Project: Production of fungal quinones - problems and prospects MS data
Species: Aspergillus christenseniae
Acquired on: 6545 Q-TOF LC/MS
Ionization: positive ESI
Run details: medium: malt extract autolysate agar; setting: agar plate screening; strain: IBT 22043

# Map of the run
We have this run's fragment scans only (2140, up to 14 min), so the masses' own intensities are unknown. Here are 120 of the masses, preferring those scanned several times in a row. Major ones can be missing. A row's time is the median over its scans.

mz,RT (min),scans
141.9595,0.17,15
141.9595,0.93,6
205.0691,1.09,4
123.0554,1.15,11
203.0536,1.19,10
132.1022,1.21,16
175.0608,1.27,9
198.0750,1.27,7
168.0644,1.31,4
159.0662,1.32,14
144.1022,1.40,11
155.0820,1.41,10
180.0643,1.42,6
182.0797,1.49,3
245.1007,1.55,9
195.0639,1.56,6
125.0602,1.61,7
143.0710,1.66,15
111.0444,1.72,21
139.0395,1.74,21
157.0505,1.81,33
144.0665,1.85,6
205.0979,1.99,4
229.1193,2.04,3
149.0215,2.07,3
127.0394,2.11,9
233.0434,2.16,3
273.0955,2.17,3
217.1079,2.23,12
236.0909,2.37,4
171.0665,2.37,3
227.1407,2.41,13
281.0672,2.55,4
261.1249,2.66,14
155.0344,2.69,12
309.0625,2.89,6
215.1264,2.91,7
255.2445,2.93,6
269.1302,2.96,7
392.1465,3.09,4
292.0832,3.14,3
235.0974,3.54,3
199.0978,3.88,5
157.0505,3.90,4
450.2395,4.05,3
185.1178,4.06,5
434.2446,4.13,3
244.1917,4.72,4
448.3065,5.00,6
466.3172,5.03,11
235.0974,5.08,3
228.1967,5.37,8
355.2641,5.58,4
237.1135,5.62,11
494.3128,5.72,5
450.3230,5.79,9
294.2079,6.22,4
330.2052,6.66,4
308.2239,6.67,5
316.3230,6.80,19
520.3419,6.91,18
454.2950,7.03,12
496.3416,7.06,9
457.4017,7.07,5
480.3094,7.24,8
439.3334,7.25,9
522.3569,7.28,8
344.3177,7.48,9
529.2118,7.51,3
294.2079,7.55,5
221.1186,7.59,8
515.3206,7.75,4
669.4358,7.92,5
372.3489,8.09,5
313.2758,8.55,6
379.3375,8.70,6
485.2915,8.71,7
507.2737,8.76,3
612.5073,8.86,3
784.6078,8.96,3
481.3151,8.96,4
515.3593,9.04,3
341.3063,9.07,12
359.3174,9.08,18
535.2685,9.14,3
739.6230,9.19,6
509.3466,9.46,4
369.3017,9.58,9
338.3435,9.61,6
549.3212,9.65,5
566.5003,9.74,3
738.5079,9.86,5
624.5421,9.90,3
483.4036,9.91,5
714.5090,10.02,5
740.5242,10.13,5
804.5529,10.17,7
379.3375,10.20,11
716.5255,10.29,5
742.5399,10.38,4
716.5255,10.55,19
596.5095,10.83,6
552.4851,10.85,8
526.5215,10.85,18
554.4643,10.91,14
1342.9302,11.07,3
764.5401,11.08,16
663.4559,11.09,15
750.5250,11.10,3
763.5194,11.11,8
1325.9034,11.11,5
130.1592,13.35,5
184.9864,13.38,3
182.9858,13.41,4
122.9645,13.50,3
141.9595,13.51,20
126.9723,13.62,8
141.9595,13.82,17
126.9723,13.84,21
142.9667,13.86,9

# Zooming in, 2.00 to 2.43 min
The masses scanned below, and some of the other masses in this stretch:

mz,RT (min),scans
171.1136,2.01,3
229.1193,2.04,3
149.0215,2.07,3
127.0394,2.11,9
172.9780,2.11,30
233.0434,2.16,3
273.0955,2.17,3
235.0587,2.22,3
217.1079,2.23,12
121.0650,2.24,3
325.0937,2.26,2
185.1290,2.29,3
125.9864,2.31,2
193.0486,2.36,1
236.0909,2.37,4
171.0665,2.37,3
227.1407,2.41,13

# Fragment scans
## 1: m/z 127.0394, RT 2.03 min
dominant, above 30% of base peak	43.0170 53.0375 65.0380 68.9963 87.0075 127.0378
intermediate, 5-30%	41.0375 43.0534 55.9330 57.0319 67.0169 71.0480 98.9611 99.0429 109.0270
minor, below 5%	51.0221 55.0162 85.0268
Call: Ion formula C6H7O3+; adduct and structure open. Estimated probability 0.99. Class: Pyrans.
Fragment ions:
127.0378 C6H7O3+ (precursor)
109.0270 C6H5O2+ (H2O lost)
99.0429 C5H7O2+ (CO lost)
87.0075 C3H3O3+ (C3H4 lost)
71.0480 C4H7O+ (C2O2 lost)
68.9963 C3HO2+ (C3H6O lost)
67.0169 C4H3O+ (C2H4O2 lost)
65.0380 C5H5+ (CH2O3 lost)
53.0375 C4H5+ (C2H2O3 lost)
43.0534 C3H7+ (C3O3 lost)
43.0170 C2H3O+ (C4H4O2 lost)
41.0375 C3H5+ (C3H2O3 lost)

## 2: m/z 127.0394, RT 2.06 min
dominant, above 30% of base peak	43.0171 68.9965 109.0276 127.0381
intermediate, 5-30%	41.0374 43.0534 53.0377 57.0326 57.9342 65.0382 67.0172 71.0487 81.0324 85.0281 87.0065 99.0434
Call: Ion formula C6H7O3+; adduct and structure open. Estimated probability 0.99. Class: Pyrans.
Fragment ions:
127.0381 C6H7O3+ (precursor)
109.0276 C6H5O2+ (H2O lost)
99.0434 C5H7O2+ (CO lost)
87.0065 C3H3O3+ (C3H4 lost)
85.0281 C4H5O2+ (C2H2O lost)
81.0324 C5H5O+ (CH2O2 lost)
71.0487 C4H7O+ (C2O2 lost)
68.9965 C3HO2+ (C3H6O lost)
67.0172 C4H3O+ (C2H4O2 lost)
65.0382 C5H5+ (CH2O3 lost)
57.0326 C3H5O+ (C3H2O2 lost)
53.0377 C4H5+ (C2H2O3 lost)
43.0534 C3H7+ (C3O3 lost)
43.0171 C2H3O+ (C4H4O2 lost)
41.0374 C3H5+ (C3H2O3 lost)

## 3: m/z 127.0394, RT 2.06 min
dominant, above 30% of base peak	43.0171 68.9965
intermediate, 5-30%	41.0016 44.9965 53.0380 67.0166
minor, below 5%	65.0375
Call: Ion formula C6H7O3+; adduct and structure open. Estimated probability 0.99.
Fragment ions:
68.9965 C3HO2+ (C3H6O lost)
67.0166 C4H3O+ (C2H4O2 lost)
65.0375 C5H5+ (CH2O3 lost)
53.0380 C4H5+ (C2H2O3 lost)
44.9965 CHO2+ (C5H6O lost)
43.0171 C2H3O+ (C4H4O2 lost)
41.0016 C2HO+ (C4H6O2 lost)

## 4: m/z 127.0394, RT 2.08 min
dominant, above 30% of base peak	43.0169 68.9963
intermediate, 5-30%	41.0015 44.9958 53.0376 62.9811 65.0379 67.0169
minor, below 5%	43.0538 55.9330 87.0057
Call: Ion formula C6H7O3+; adduct and structure open. Estimated probability 0.99.
Fragment ions:
68.9963 C3HO2+ (C3H6O lost)
67.0169 C4H3O+ (C2H4O2 lost)
65.0379 C5H5+ (CH2O3 lost)
53.0376 C4H5+ (C2H2O3 lost)
43.0169 C2H3O+ (C4H4O2 lost)
41.0015 C2HO+ (C4H6O2 lost)

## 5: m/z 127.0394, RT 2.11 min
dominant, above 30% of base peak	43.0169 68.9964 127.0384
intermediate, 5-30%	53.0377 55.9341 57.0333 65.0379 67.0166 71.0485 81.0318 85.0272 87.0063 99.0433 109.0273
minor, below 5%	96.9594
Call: Ion formula C6H7O3+; adduct and structure open. Estimated probability 0.99. Class: Pyrans.
Fragment ions:
127.0384 C6H7O3+ (precursor)
109.0273 C6H5O2+ (H2O lost)
99.0433 C5H7O2+ (CO lost)
87.0063 C3H3O3+ (C3H4 lost)
85.0272 C4H5O2+ (C2H2O lost)
71.0485 C4H7O+ (C2O2 lost)
68.9964 C3HO2+ (C3H6O lost)
67.0166 C4H3O+ (C2H4O2 lost)
65.0379 C5H5+ (CH2O3 lost)
57.0333 C3H5O+ (C3H2O2 lost)
53.0377 C4H5+ (C2H2O3 lost)
43.0169 C2H3O+ (C4H4O2 lost)

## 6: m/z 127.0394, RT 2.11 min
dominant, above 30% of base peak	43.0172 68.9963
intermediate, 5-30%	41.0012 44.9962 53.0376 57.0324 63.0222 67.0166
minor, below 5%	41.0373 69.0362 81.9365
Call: Ion formula C6H7O3+; adduct and structure open. Estimated probability 0.99.
Fragment ions:
68.9963 C3HO2+ (C3H6O lost)
67.0166 C4H3O+ (C2H4O2 lost)
63.0222 C5H3+ (CH2O2 + H2O lost)
57.0324 C3H5O+ (C3H2O2 lost)
53.0376 C4H5+ (C2H2O3 lost)
44.9962 CHO2+ (C5H6O lost)
43.0172 C2H3O+ (C4H4O2 lost)
41.0012 C2HO+ (C4H6O2 lost)

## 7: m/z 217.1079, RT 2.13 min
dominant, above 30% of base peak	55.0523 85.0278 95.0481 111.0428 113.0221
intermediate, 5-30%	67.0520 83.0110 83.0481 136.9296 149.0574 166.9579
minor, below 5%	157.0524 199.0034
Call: Ion formula C10H17O5+; adduct and structure open. Estimated probability 0.93.
Fragment ions:
113.0221 C5H5O3+
111.0428 C6H7O2+
95.0481 C6H7O+
85.0278 C4H5O2+
83.0481 C5H7O+

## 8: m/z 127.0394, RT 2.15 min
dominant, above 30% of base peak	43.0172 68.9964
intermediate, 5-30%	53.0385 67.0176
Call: Ion formula C6H7O3+; adduct and structure open. Estimated probability 0.99.
Fragment ions:
68.9964 C3HO2+ (C3H6O lost)
67.0176 C4H3O+ (C2H4O2 lost)
53.0385 C4H5+ (C2H2O3 lost)
43.0172 C2H3O+ (C4H4O2 lost)

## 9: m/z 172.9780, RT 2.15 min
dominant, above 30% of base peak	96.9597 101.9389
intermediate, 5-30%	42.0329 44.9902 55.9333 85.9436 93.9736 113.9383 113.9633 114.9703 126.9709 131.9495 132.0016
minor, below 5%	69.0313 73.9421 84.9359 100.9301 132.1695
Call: Likely inorganic or metal-containing ion. Estimated probability 0.80.

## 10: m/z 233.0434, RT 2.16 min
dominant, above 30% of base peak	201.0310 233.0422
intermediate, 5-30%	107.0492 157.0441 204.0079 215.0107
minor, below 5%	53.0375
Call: Small ions: 107.0492 C7H7O+, 53.0375 C4H5+.

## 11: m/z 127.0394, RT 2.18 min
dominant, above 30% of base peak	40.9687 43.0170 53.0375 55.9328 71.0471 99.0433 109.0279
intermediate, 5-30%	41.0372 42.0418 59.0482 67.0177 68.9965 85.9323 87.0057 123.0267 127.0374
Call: Ion formula C6H7O3+; adduct and structure open. Estimated probability 1.00.
Fragment ions:
127.0374 C6H7O3+ (precursor)
109.0279 C6H5O2+ (H2O lost)
99.0433 C5H7O2+ (CO lost)
68.9965 C3HO2+ (C3H6O lost)
67.0177 C4H3O+ (C2H4O2 lost)
53.0375 C4H5+ (C2H2O3 lost)
43.0170 C2H3O+ (C4H4O2 lost)

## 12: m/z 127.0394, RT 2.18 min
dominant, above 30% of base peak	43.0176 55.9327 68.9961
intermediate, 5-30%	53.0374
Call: Ion formula C6H7O3+; adduct and structure open. Estimated probability 1.00.
Fragment ions:
68.9961 C3HO2+ (C3H6O lost)
53.0374 C4H5+ (C2H2O3 lost)
43.0176 C2H3O+ (C4H4O2 lost)

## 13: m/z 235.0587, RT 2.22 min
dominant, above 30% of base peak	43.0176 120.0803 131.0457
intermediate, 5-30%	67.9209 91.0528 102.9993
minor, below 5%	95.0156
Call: Small ions: 91.0528 C7H7+, 43.0176 C2H3O+.

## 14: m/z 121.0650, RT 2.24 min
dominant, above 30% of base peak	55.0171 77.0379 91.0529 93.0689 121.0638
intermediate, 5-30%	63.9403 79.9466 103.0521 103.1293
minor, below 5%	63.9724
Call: Ion formula C8H9O+; adduct and structure open. Estimated probability 1.00. Class: Benzene and substituted derivatives.
Fragment ions:
121.0638 C8H9O+ (precursor)
93.0689 C7H9+ (CO lost)
91.0529 C7H7+ (CH2O lost)
77.0379 C6H5+ (C2H4O lost)
55.0171 C3H3O+ (C5H6 lost)

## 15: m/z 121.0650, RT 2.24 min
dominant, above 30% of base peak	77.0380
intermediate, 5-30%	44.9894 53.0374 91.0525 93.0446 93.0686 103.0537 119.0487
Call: Ion formula C8H9O+; adduct and structure open. Estimated probability 0.99.
Fragment ions:
103.0537 C8H7+ (H2O lost)
93.0686 C7H9+ (CO lost)
77.0380 C6H5+ (C2H4O lost)
53.0374 C4H5+ (C4H4O lost)

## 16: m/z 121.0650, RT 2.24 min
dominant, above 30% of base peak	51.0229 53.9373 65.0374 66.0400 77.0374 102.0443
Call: Best ion formula, uncertain: C8H9O+. Estimated probability 0.81.
Fragment ions:
77.0374 C6H5+ (C2H4O lost)
65.0374 C5H5+ (C3H4O lost)
51.0229 C4H3+ (C4H6O lost)

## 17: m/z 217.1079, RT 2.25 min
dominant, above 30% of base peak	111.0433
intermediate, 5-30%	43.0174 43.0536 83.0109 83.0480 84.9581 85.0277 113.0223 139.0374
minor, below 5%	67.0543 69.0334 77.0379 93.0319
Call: Best ion formula, uncertain: C10H17O5+. Estimated probability 0.74.
Fragment ions:
139.0374 C7H7O3+
113.0223 C5H5O3+
111.0433 C6H7O2+
85.0277 C4H5O2+
83.0480 C5H7O+
77.0379 C6H5+
43.0536 C3H7+
43.0174 C2H3O+

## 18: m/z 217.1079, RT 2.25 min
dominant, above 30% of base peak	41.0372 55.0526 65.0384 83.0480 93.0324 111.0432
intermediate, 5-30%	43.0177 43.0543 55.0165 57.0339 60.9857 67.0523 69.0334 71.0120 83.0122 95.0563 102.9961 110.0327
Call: C10H17O5+; most likely C10H16O5 as [M+H]+. No structure assigned. Estimated probability 0.92.
Fragment ions:
111.0432 C6H7O2+
93.0324 C6H5O+
83.0480 C5H7O+
83.0122 C4H3O2+
71.0120 C3H3O2+
69.0334 C4H5O+
65.0384 C5H5+
57.0339 C3H5O+
55.0165 C3H3O+
43.0543 C3H7+
43.0177 C2H3O+
Ranked candidates for C10H16O5 [M+H]+:
CC(C)C(=O)OC1COC2C(O)COC12 0.11
something else 0.89

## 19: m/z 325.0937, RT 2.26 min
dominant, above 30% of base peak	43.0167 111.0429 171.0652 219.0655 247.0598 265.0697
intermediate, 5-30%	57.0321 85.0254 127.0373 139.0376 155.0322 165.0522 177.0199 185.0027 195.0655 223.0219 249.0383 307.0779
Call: Best ion formula, uncertain: C15H17O8+. Estimated probability 0.80.
Fragment ions:
307.0779 C15H15O7+ (H2O lost)
265.0697 C13H13O6+ (C2H4O2 lost)
249.0383 C12H9O6+ (C3H8O2 lost)
247.0598 C13H11O5+ (C2H6O3 lost)
223.0219 C10H7O6+
155.0322 C7H7O4+
139.0376 C7H7O3+
127.0373 C6H7O3+
111.0429 C6H7O2+
57.0321 C3H5O+
43.0167 C2H3O+
Ranked candidates for C15H16O8 [M+H]+:
[2-acetyloxy-4-(diacetyloxymethyl)phenyl] acetate, CC(=O)Oc1ccc(C(OC(C)=O)OC(C)=O)cc1OC(C)=O 0.09
COC(=O)c1ccc(COCOCc2ccc(C(=O)OC)o2)o1 0.05
something else 0.86

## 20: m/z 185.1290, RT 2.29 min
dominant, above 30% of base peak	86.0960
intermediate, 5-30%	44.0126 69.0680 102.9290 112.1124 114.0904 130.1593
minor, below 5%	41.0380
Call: C9H17N2O2+; most likely C9H16N2O2 as [M+H]+. No structure assigned. Estimated probability 0.94. Class: Carboxylic acids and derivatives.
Fragment ions:
114.0904 C6H12NO+ (C3H5NO lost)
86.0960 C5H12N+ (C4H5NO2 lost)
44.0126 CH2NO+
41.0380 C3H5+
Ranked candidates for C9H16N2O2 [M+H]+:
3-[(2S)-Butan-2-yl]-6-methylpiperazine-2,5-dione, CCC(C)C1NC(=O)C(C)NC1=O 0.32
3-methyl-6-(2-methylpropyl)piperazine-2,5-dione, CC(C)CC1NC(=O)C(C)NC1=O 0.07
something else 0.61

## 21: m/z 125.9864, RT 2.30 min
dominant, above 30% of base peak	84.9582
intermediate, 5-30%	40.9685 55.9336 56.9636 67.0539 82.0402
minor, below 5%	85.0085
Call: Likely inorganic or metal-containing ion. Estimated probability 0.80.

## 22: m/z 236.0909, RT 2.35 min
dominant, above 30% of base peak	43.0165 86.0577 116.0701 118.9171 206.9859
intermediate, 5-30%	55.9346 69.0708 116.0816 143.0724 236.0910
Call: Best ion formula, uncertain: C10H15NNaO4+. This scan alone may not settle the call.

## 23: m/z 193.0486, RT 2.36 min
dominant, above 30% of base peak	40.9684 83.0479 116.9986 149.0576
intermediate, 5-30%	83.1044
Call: Best ion formula, uncertain: C8H10NaO4+. Another ion of the same compound would help confirm this.

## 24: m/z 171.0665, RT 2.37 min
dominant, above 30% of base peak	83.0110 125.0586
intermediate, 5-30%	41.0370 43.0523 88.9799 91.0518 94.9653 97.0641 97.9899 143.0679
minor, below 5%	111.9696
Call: C8H11O4+; most likely C8H10O4 as [M+H]+. No structure assigned. This scan alone may not settle the call. Estimated probability 0.71.
Fragment ions:
125.0586 C7H9O2+ (CH2O2 lost)
97.0641 C6H9O+ (C2H2O3 lost)

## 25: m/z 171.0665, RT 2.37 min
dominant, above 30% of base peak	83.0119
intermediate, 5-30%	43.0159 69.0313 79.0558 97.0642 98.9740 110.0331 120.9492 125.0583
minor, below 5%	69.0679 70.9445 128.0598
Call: Best ion formula, uncertain: C8H11O4+. This scan alone may not settle the call. Estimated probability 0.69.
Fragment ions:
125.0583 C7H9O2+ (CH2O2 lost)
97.0642 C6H9O+ (C2H2O3 lost)
83.0119 C4H3O2+ (C4H8O2 lost)

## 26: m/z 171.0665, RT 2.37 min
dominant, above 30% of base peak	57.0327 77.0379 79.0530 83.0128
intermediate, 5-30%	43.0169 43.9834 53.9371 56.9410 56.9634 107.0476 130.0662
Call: Best ion formula, uncertain: C8H11O4+. Estimated probability 0.71.
Fragment ions:
107.0476 C7H7O+ (CH2O2 + H2O lost)
83.0128 C4H3O2+ (C4H8O2 lost)
79.0530 C6H7+ (C2H4O4 lost)
77.0379 C6H5+ (C2H6O4 lost)
57.0327 C3H5O+
43.0169 C2H3O+
Ranked candidates for C8H10O4 [M+H]+:
Herierin III, Cc1oc(CO)cc(=O)c1CO 0.11
something else 0.89

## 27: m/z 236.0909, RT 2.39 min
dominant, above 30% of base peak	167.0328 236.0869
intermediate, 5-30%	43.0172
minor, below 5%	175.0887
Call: Best ion formula, uncertain: C10H15NNaO4+. This scan alone may not settle the call. Estimated probability 0.72.
Fragment ions:
236.0869 C10H15NNaO4+ (precursor)
167.0328 C8H7O4+
43.0172 C2H3O+

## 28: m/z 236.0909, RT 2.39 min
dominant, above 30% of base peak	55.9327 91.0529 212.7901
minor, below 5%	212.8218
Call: Best ion formula, uncertain: C10H15NNaO4+. This scan alone may not settle the call. Much of the strong signal is not assigned to this ion.

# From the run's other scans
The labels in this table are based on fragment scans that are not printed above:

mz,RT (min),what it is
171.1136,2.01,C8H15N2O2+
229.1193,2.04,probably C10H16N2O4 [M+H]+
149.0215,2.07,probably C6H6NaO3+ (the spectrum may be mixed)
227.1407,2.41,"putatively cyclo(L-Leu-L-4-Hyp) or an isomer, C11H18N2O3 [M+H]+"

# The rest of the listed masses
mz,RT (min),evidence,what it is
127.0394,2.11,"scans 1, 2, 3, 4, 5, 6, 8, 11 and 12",C6H7O3+
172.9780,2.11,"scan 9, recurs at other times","probably an inorganic or metal-containing ion (perhaps background, or a peak's tail)"
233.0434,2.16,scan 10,no label
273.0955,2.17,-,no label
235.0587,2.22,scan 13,no label
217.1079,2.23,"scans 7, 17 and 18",probably C10H16O5 [M+H]+
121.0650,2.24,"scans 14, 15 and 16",C8H9O+
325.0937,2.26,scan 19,tentatively C15H17O8+
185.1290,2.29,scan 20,probably C9H16N2O2 [M+H]+
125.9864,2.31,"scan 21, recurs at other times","probably an inorganic or metal-containing ion (perhaps background, or a peak's tail)"
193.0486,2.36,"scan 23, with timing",probably [M+Na]+ of the molecule that gives 171.0665 (C8H10O4)
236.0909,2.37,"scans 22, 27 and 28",tentatively C10H15NNaO4+
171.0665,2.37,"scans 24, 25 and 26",probably C8H10O4 [M+H]+

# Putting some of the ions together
- At 2.37 min, 2 masses probably come from one molecule, C8H10O4: 171.0665 [M+H]+ and 193.0486 [M+Na]+.